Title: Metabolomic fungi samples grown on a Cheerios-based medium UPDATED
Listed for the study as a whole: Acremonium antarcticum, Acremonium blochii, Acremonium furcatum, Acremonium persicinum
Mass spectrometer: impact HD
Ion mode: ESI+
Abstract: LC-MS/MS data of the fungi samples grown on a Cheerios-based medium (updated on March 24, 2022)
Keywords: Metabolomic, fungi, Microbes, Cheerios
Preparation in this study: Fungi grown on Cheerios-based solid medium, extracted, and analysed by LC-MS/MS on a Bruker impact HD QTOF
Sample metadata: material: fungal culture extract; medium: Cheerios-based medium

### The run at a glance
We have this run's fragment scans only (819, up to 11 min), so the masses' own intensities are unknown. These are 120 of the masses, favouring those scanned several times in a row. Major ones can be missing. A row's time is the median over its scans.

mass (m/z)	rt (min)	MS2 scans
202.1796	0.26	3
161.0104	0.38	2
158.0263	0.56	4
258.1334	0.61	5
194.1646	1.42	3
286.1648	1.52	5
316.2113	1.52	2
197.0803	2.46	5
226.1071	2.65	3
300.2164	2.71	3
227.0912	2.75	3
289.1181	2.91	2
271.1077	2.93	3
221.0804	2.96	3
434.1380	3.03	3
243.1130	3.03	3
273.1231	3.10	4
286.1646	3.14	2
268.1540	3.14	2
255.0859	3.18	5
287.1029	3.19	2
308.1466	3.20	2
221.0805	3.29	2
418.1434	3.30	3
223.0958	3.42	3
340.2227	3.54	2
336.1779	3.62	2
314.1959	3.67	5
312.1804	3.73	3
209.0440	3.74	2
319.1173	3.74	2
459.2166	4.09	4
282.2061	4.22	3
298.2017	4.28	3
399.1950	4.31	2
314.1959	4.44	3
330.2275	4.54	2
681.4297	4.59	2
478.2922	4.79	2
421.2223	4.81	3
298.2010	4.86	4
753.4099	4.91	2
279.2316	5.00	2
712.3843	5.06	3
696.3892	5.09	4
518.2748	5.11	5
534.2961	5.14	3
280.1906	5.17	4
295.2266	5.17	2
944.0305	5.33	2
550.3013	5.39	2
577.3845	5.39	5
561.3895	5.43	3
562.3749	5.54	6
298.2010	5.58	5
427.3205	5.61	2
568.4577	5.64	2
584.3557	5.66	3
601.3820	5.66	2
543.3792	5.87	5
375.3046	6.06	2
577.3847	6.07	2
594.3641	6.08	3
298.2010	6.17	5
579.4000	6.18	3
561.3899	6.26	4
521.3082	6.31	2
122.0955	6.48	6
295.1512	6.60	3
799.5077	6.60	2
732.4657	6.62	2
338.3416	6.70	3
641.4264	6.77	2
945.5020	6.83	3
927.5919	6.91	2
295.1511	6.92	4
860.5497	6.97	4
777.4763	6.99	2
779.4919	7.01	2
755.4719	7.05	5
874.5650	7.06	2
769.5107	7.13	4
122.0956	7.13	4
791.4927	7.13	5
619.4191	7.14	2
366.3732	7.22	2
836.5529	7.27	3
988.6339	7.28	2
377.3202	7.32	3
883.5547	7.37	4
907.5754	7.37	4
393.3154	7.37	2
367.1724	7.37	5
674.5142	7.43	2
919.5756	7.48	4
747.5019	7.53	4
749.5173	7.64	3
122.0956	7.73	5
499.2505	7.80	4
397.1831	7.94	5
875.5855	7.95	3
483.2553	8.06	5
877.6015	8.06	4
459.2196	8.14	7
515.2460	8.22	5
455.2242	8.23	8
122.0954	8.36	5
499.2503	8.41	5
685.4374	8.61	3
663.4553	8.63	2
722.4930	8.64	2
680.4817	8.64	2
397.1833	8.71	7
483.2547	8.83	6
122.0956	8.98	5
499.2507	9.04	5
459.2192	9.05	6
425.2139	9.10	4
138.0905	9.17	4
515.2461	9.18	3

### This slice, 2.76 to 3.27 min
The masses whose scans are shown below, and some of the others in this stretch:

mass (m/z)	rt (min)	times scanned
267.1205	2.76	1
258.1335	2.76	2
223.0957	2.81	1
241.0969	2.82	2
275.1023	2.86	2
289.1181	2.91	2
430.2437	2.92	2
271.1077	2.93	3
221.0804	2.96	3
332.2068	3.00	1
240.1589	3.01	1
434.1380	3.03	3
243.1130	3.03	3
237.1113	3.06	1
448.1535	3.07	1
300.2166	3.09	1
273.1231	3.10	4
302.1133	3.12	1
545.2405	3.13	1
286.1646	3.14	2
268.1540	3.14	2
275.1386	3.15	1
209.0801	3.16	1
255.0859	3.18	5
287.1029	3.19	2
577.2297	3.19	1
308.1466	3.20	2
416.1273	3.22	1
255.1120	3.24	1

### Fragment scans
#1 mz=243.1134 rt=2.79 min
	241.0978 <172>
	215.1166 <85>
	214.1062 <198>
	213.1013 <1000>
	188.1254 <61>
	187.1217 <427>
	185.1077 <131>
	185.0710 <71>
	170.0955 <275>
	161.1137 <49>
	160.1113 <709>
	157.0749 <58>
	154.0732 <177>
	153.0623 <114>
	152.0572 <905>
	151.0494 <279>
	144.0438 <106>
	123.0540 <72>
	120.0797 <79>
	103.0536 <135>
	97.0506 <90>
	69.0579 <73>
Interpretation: Ion formula probably C14H15N2O2+.
Peak assignments: 103.0536 C8H7+ | 120.0797 C8H10N+ | 144.0438 C9H6NO+ | 151.0494 C7H7N2O2+ | 152.0572 C7H8N2O2+• | 154.0732 C7H10N2O2+• | 157.0749 C10H9N2+ | 160.1113 C11H14N+ | 170.0955 C12H12N+ | 187.1217 C12H15N2+ | 213.1013 C13H13N2O+ | 215.1166 C13H15N2O+
Ranked candidates for C14H14N2O2 [M+H]+: cyclo(6,7-en-Pro-Phe), O=C1NC(Cc2ccccc2)C(=O)N2CCC=C12: 0.21 | none of these: 0.79

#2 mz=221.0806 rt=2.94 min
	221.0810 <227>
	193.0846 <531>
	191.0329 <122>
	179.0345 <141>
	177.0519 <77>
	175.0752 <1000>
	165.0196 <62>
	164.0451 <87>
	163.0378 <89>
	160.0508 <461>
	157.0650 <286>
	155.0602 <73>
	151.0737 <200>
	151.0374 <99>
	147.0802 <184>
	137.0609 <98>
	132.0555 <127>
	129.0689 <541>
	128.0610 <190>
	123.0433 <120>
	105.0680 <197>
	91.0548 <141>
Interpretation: C12H13O4+; most likely C12H12O4 as [M+H]+. No structure assigned.
Peak assignments: 128.0610 C10H8+• | 129.0689 C10H9+ | 132.0555 C9H8O+• | 147.0802 C10H11O+ | 151.0374 C8H7O3+ | 151.0737 C9H11O2+ | 157.0650 C11H9O+ | 160.0508 C10H8O2+• | 163.0378 C9H7O3+ | 175.0752 C11H11O2+ | 191.0329 C10H7O4+ | 193.0846 C11H13O3+ | 221.0810 C12H13O4+ (precursor)

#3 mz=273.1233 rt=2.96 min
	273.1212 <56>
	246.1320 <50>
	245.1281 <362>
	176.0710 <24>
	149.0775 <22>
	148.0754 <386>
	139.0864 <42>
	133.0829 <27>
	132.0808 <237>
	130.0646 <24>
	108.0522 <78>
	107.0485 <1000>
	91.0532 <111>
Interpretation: Level 2: 3-[(4-hydroxyphenyl)methylidene]-2-methyl-6,7,8,8a-tetrahydropyrrolo[1,2-a]pyrazine-1,4-dione | C15H16N2O3 | [M+H]+ | CN1C(=O)C2CCCN2C(=O)C1=Cc1ccc(O)cc1. Class: Organic acids and derivatives / Carboxylic acids and derivatives.
Peak assignments: 107.0485 C7H7O+ | 139.0864 C7H11N2O+ | 148.0754 C9H10NO+ | 245.1281 C14H17N2O2+ | 273.1212 C15H17N2O3+ (precursor)

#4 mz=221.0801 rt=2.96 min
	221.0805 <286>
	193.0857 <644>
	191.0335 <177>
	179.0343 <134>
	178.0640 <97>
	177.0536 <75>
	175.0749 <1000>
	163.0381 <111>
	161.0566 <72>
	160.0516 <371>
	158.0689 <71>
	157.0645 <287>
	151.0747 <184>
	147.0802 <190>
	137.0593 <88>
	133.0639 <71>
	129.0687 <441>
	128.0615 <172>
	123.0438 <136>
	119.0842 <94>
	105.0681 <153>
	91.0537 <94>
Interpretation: C12H13O4+; most likely C12H12O4 as [M+H]+. No structure assigned.
Peak assignments: 91.0537 C7H7+ | 119.0842 C9H11+ | 128.0615 C10H8+• | 129.0687 C10H9+ | 133.0639 C9H9O+ | 137.0593 C8H9O2+ | 147.0802 C10H11O+ | 151.0747 C9H11O2+ | 157.0645 C11H9O+ | 160.0516 C10H8O2+• | 163.0381 C9H7O3+ | 175.0749 C11H11O2+ | 177.0536 C10H9O3+ | 191.0335 C10H7O4+ | 193.0857 C11H13O3+ | 221.0805 C12H13O4+ (precursor)

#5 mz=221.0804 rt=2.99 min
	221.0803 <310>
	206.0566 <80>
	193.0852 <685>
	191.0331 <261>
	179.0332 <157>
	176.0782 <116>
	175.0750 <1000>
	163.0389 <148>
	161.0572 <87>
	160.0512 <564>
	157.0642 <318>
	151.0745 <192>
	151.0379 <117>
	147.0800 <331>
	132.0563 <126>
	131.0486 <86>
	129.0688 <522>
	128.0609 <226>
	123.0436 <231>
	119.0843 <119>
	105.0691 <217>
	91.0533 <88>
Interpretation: Ion formula C12H13O4+; adduct and structure open.
Peak assignments: 91.0533 C7H7+ | 105.0691 C8H9+ | 119.0843 C9H11+ | 128.0609 C10H8+• | 129.0688 C10H9+ | 131.0486 C9H7O+ | 132.0563 C9H8O+• | 147.0800 C10H11O+ | 151.0379 C8H7O3+ | 151.0745 C9H11O2+ | 157.0642 C11H9O+ | 160.0512 C10H8O2+• | 163.0389 C9H7O3+ | 175.0750 C11H11O2+ | 179.0332 C9H7O4+ | 191.0331 C10H7O4+ | 193.0852 C11H13O3+ | 221.0803 C12H13O4+ (precursor)

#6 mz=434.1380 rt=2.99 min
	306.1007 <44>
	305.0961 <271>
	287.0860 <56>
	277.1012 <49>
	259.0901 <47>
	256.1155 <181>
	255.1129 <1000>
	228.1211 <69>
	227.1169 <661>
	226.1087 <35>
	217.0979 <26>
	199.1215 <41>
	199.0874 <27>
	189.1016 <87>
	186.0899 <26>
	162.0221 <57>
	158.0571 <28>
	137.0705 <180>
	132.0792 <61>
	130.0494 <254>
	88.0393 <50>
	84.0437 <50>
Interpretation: C20H24N3O6S+; most likely C20H23N3O6S as [M+H]+. No structure assigned.
Peak assignments: 84.0437 C4H6NO+ | 88.0393 C3H6NO2+ | 130.0494 C5H8NO3+ | 132.0792 C9H10N+ | 137.0705 C7H9N2O+ | 162.0221 C5H8NO3S+ | 189.1016 C11H13N2O+ | 199.1215 C13H15N2+ | 227.1169 C14H15N2O+ | 259.0901 C10H15N2O6+ | 305.0961 C18H15N3S+•

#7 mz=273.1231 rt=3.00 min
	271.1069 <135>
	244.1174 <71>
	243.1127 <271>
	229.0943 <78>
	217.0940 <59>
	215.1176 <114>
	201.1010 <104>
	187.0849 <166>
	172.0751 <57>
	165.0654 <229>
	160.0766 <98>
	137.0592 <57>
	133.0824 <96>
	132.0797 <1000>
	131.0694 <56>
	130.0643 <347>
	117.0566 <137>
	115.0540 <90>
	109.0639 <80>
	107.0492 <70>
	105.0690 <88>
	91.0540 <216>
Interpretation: C15H17N2O3+; most likely C15H16N2O3 as [M+H]+. No structure assigned.
Peak assignments: 91.0540 C7H7+ | 105.0690 C8H9+ | 107.0492 C7H7O+ | 109.0639 C7H9O+ | 115.0540 C9H7+ | 117.0566 C8H7N+• | 130.0643 C9H8N+ | 132.0797 C9H10N+ | 137.0592 C8H9O2+ | 165.0654 C8H9N2O2+ | 172.0751 C11H10NO+ | 187.0849 C11H11N2O+ | 201.1010 C12H13N2O+ | 215.1176 C13H15N2O+ | 243.1127 C14H15N2O2+

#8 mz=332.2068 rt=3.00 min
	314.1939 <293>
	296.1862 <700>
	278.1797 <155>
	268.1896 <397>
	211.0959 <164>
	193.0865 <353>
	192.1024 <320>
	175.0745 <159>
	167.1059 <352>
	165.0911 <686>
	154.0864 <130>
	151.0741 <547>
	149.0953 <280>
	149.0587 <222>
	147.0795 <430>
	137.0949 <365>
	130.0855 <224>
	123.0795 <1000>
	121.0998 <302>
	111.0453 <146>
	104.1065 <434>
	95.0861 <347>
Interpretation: Ion formula probably C16H30NO6+.
Peak assignments: 121.0998 C9H13+ | 137.0949 C9H13O+ | 147.0795 C10H11O+ | 149.0587 C9H9O2+ | 149.0953 C10H13O+ | 151.0741 C9H11O2+ | 154.0864 C8H12NO2+ | 165.0911 C10H13O2+ | 167.1059 C10H15O2+ | 175.0745 C11H11O2+ | 268.1896 C15H26NO3+ | 314.1939 C16H28NO5+

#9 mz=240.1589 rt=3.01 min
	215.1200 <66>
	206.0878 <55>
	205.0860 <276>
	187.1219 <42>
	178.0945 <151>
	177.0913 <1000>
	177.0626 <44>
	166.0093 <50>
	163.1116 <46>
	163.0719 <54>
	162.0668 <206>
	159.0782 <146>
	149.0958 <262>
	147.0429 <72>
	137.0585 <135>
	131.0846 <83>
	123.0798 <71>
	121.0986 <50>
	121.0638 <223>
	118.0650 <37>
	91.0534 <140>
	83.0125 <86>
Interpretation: Ion formula probably C13H22NO3+.

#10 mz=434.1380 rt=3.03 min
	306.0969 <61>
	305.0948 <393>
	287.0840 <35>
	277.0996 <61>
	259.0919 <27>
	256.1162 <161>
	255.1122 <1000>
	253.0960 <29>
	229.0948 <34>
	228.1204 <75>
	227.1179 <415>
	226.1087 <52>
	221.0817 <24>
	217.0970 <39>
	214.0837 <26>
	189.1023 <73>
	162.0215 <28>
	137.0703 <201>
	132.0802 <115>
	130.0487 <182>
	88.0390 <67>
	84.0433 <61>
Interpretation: C20H24N3O6S+; most likely C20H23N3O6S as [M+H]+. No structure assigned.
Peak assignments: 84.0433 C4H6NO+ | 88.0390 C3H6NO2+ | 130.0487 C5H8NO3+ | 132.0802 C9H10N+ | 137.0703 C7H9N2O+ | 189.1023 C11H13N2O+ | 227.1179 C14H15N2O+ | 277.0996 C14H17N2O2S+ | 305.0948 C15H17N2O3S+

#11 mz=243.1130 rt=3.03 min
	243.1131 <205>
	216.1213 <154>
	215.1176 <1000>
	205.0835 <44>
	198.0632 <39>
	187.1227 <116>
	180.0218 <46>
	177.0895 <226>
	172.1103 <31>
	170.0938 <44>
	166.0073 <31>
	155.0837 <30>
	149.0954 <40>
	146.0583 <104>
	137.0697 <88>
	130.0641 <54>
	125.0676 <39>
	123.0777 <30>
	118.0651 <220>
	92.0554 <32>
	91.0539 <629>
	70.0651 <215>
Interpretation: Ion formula C14H15N2O2+; adduct and structure open.
Peak assignments: 70.0651 C4H8N+ | 91.0539 C7H7+ | 118.0651 C8H8N+ | 130.0641 C9H8N+ | 137.0697 C7H9N2O+ | 177.0895 C11H13O2+ | 187.1227 C12H15N2+ | 215.1176 C13H15N2O+ | 243.1131 C14H15N2O2+ (precursor)
Ranked candidates: O=C1NC(=Cc2ccccc2)C(=O)N2CCCC12 as [M+H]+: 0.14 | Penicillatide B, O=C1NC(O)(Cc2ccccc2)C(=O)N2CCCC12 as [M+H-H2O]+: 0.04 | 3-benzylidene-6-propylidenepiperazine-2,5-dione, CCC=c1[nH]c(=O)c(=Cc2ccccc2)[nH]c1=O as [M+H]+: 0.03 | none of these: 0.79

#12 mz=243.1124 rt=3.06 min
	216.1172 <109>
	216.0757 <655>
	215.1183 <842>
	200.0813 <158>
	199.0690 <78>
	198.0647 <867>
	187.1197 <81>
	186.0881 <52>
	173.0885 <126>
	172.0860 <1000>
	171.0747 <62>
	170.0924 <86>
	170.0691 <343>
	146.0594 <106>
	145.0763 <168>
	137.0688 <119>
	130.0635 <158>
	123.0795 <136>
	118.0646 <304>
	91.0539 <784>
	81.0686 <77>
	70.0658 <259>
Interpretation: Ion formula probably C14H15N2O2+.

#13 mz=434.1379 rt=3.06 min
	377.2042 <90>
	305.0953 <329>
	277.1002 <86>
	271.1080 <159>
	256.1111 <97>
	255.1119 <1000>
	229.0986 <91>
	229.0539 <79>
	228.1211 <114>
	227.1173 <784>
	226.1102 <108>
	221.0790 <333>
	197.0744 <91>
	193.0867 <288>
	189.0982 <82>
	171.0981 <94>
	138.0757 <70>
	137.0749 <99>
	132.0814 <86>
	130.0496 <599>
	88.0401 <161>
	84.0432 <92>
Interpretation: C20H24N3O6S+; most likely C20H23N3O6S as [M+H]+. No structure assigned.
Peak assignments: 84.0432 C4H6NO+ | 130.0496 C5H8NO3+ | 138.0757 C4H12NO4+ | 221.0790 C12H13O4+ | 227.1173 C14H15N2O+ | 229.0986 C10H17N2O2S+ | 255.1119 C15H15N2O2+ | 277.1002 C14H17N2O2S+ | 305.0953 C15H17N2O3S+

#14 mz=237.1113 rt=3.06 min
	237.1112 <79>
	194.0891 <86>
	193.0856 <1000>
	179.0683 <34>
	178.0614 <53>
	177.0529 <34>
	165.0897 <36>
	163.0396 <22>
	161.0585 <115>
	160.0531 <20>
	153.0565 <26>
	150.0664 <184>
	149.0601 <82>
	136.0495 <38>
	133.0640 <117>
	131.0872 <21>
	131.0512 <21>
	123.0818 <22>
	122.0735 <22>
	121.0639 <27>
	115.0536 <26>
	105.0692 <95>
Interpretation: C13H17O4+; most likely C13H16O4 as [M+H]+. No structure assigned.
Peak assignments: 105.0692 C8H9+ | 133.0640 C9H9O+ | 150.0664 C9H10O2+• | 161.0585 C10H9O2+ | 193.0856 C11H13O3+ | 237.1112 C13H17O4+ (precursor)

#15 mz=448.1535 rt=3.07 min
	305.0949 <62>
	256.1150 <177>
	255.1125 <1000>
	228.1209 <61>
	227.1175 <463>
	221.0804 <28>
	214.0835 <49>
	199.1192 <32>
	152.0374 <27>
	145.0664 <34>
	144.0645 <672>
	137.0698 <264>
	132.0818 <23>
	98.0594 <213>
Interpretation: Formula candidates: C21H26N3O6S+, score 0.75. Top candidate: [M+H]+ of C21H25N3O6S. Assuming C21H26N3O6S+: assigned ions: 305.0949 C15H17N2O3S+, 227.1175 C14H15N2O+, 214.0835 C5H16N3O4S+, 144.0645 C6H10NO3+, 137.0698 C7H9N2O+, 98.0594 C5H8NO+. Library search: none.

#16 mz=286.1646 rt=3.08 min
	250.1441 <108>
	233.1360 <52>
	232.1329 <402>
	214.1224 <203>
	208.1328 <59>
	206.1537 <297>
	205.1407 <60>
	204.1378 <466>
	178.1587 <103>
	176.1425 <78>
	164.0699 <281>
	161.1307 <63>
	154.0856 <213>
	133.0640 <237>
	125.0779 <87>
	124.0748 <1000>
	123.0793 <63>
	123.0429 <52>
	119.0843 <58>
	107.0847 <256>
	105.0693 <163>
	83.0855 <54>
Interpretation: C14H24NO5+; most likely C14H23NO5 as [M+H]+. No structure assigned.
Peak assignments: 83.0855 C6H11+ | 105.0693 C8H9+ | 107.0847 C8H11+ | 119.0843 C9H11+ | 124.0748 C7H10NO+ | 133.0640 C9H9O+ | 154.0856 C8H12NO2+ | 161.1307 C12H17+ | 176.1425 C12H18N+ | 178.1587 C12H20N+ | 204.1378 C13H18NO+ | 206.1537 C13H20NO+ | 208.1328 C12H18NO2+ | 214.1224 C14H16NO+ | 232.1329 C14H18NO2+

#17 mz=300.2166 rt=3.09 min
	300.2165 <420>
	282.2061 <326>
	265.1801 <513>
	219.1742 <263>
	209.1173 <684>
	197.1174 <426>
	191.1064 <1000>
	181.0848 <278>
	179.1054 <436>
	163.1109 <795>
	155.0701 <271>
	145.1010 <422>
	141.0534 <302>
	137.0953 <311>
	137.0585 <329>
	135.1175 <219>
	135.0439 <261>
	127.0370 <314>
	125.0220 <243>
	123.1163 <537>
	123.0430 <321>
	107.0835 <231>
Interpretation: Small ions: 155.0701 C8H11O3+, 137.0953 C9H13O+, 123.1163 C9H15+. No formula scored well. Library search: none.

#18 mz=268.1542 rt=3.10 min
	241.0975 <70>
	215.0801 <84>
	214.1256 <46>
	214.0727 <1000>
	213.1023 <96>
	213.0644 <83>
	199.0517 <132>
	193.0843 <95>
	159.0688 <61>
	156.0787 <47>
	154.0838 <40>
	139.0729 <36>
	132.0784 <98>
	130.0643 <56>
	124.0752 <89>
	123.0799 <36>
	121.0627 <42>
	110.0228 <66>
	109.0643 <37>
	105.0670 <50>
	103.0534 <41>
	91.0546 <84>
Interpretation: Elutes with scan 16, and the two masses fit one molecule, C14H23NO5, as [M+H]+ there and [M+H-H2O]+ here. That would make the ion C14H22NO4+.

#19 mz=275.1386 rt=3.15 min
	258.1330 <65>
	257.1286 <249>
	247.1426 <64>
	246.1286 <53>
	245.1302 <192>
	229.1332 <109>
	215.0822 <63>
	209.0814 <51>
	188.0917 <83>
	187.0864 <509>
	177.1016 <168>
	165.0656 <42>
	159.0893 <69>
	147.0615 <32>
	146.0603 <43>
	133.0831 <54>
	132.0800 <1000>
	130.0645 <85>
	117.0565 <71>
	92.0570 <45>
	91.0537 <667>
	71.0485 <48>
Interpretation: Ion formula C15H19N2O3+; adduct and structure open.
Peak assignments: 71.0485 C4H7O+ | 91.0537 C7H7+ | 130.0645 C9H8N+ | 132.0800 C9H10N+ | 165.0656 C8H9N2O2+ | 177.1016 C10H13N2O+ | 187.0864 C11H11N2O+ | 229.1332 C14H17N2O+ | 247.1426 C14H19N2O2+

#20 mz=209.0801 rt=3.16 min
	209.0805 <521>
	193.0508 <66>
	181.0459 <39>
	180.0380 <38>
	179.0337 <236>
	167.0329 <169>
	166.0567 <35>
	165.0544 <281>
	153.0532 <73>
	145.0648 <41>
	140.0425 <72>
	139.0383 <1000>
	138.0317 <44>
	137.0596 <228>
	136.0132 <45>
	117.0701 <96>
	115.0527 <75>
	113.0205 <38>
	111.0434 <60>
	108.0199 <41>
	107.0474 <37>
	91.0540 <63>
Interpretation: Ion formula C11H13O4+; adduct and structure open.
Peak assignments: 91.0540 C7H7+ | 111.0434 C6H7O2+ | 115.0527 C9H7+ | 117.0701 C9H9+ | 137.0596 C8H9O2+ | 139.0383 C7H7O3+ | 145.0648 C10H9O+ | 153.0532 C8H9O3+ | 165.0544 C9H9O3+ | 167.0329 C8H7O4+ | 179.0337 C9H7O4+ | 209.0805 C11H13O4+ (precursor)

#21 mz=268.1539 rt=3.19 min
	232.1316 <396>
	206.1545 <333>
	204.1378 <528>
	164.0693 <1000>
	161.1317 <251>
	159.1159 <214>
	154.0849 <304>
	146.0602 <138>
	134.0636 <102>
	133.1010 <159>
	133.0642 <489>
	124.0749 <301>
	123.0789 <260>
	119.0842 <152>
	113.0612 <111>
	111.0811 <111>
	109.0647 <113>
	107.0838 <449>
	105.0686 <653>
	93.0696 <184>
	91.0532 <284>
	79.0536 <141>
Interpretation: Comes out with scan 16, and the two masses fit one molecule, C14H23NO5, as [M+H]+ there and [M+H-H2O]+ here. That would make the ion C14H22NO4+.
Peak assignments: 79.0536 C6H7+ | 91.0532 C7H7+ | 93.0696 C7H9+ | 105.0686 C8H9+ | 109.0647 C7H9O+ | 119.0842 C9H11+ | 124.0749 C7H10NO+ | 133.0642 C9H9O+ | 133.1010 C10H13+ | 146.0602 C9H8NO+ | 154.0849 C8H12NO2+ | 159.1159 C12H15+ | 161.1317 C12H17+ | 164.0693 C9H10NO2+ | 204.1378 C13H18NO+ | 232.1316 C14H18NO2+
Ranked candidates for C14H21NO4 [M+H]+: Fuzanin F, CC1=CC(O)CN2C(=O)OC(C=CCCC(C)O)C12: 0.24 | none of these: 0.76

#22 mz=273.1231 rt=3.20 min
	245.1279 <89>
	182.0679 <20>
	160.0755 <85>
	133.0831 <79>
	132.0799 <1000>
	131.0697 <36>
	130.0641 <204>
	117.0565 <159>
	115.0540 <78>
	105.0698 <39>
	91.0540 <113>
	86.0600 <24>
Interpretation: C15H17N2O3+; most likely C15H16N2O3 as [M+H]+. No structure assigned. Likely class: Carboxylic acids and derivatives.
Peak assignments: 91.0540 C7H7+ | 115.0540 C9H7+ | 117.0565 C8H7N+• | 130.0641 C9H8N+ | 132.0799 C9H10N+ | 160.0755 C10H10NO+ | 245.1279 C14H17N2O2+
Ranked candidates for C15H16N2O3 [M+H]+: CN1C(=O)C2CC(O)CN2C(=O)C1=Cc1ccccc1 (in silico): 0.09 | O=C1C2CC(O)CN2C(=O)C2Cc3ccccc3CN12: 0.07 | none of these: 0.84

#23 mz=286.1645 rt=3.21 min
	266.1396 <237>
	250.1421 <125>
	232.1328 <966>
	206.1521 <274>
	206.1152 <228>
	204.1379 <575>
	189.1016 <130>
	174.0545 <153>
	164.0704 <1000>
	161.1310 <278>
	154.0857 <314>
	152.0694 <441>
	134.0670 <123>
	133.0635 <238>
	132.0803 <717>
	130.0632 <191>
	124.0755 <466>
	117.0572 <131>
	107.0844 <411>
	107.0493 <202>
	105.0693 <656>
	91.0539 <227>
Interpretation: Ion formula probably C14H24NO5+.
Peak assignments: 91.0539 C7H7+ | 105.0693 C8H9+ | 107.0493 C7H7O+ | 107.0844 C8H11+ | 117.0572 C8H7N+• | 124.0755 C7H10NO+ | 132.0803 C9H10N+ | 133.0635 C9H9O+ | 152.0694 C8H10NO2+ | 154.0857 C8H12NO2+ | 161.1310 C12H17+ | 204.1379 C13H18NO+ | 206.1521 C13H20NO+ | 232.1328 C14H18NO2+ | 250.1421 C14H20NO3+

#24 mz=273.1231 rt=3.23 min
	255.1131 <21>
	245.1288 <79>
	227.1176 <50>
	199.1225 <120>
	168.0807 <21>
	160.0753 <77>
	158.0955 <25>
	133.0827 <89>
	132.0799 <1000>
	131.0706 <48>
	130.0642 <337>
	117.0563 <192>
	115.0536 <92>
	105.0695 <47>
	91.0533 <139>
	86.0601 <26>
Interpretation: C15H17N2O3+; most likely C15H16N2O3 as [M+H]+. No structure assigned. Likely class: Carboxylic acids and derivatives.
Peak assignments: 91.0533 C7H7+ | 105.0695 C8H9+ | 115.0536 C9H7+ | 117.0563 C8H7N+• | 130.0642 C9H8N+ | 132.0799 C9H10N+ | 160.0753 C10H10NO+ | 199.1225 C13H15N2+ | 227.1176 C14H15N2O+
Ranked candidates for C15H16N2O3 [M+H]+: CN1C(=O)C2CC(O)CN2C(=O)C1=Cc1ccccc1 (in silico): 0.09 | O=C1C2CC(O)CN2C(=O)C2Cc3ccccc3CN12: 0.07 | none of these: 0.84

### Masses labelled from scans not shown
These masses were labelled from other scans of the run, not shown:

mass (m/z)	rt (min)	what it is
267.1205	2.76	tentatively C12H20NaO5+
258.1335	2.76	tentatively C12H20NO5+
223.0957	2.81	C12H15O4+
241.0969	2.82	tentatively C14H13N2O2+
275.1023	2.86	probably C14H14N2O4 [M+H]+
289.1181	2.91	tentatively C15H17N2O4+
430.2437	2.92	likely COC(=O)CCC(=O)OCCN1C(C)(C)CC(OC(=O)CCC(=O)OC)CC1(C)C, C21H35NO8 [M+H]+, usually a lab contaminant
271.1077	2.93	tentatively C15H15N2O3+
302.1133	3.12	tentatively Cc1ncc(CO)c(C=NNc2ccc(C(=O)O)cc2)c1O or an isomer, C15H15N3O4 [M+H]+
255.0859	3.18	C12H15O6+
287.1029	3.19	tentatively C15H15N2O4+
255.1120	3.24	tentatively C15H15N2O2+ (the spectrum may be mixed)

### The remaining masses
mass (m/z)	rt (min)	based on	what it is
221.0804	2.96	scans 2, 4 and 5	probably C12H12O4 [M+H]+
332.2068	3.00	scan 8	tentatively C16H30NO6+
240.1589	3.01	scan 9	tentatively C13H22NO3+
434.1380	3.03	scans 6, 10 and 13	probably C20H23N3O6S [M+H]+
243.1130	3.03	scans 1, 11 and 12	tentatively C14H15N2O2+
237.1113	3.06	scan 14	probably C13H16O4 [M+H]+
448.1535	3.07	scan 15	unassigned
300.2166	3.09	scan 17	unassigned
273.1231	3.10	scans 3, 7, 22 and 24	putatively 3-[(4-hydroxyphenyl)methylidene]-2-methyl-6,7,8,8a-tetrahydropyrrolo[1,2-a]pyrazine-1,4-dione, C15H16N2O3 [M+H]+
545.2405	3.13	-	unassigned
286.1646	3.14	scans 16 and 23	probably C14H23NO5 [M+H]+
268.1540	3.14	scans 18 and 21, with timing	probably [M+H-H2O]+ of the molecule that gives 286.1646 (C14H23NO5)
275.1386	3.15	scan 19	C15H19N2O3+
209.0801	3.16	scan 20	C11H13O4+
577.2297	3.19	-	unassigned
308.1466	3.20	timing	probably [M+Na]+ of the molecule that gives 286.1646 (C14H23NO5)
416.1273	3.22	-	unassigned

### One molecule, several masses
- At 3.14 min, 3 masses probably come from one molecule, C14H23NO5: 286.1646 [M+H]+, 308.1466 [M+Na]+ and 268.1540 [M+H-H2O]+.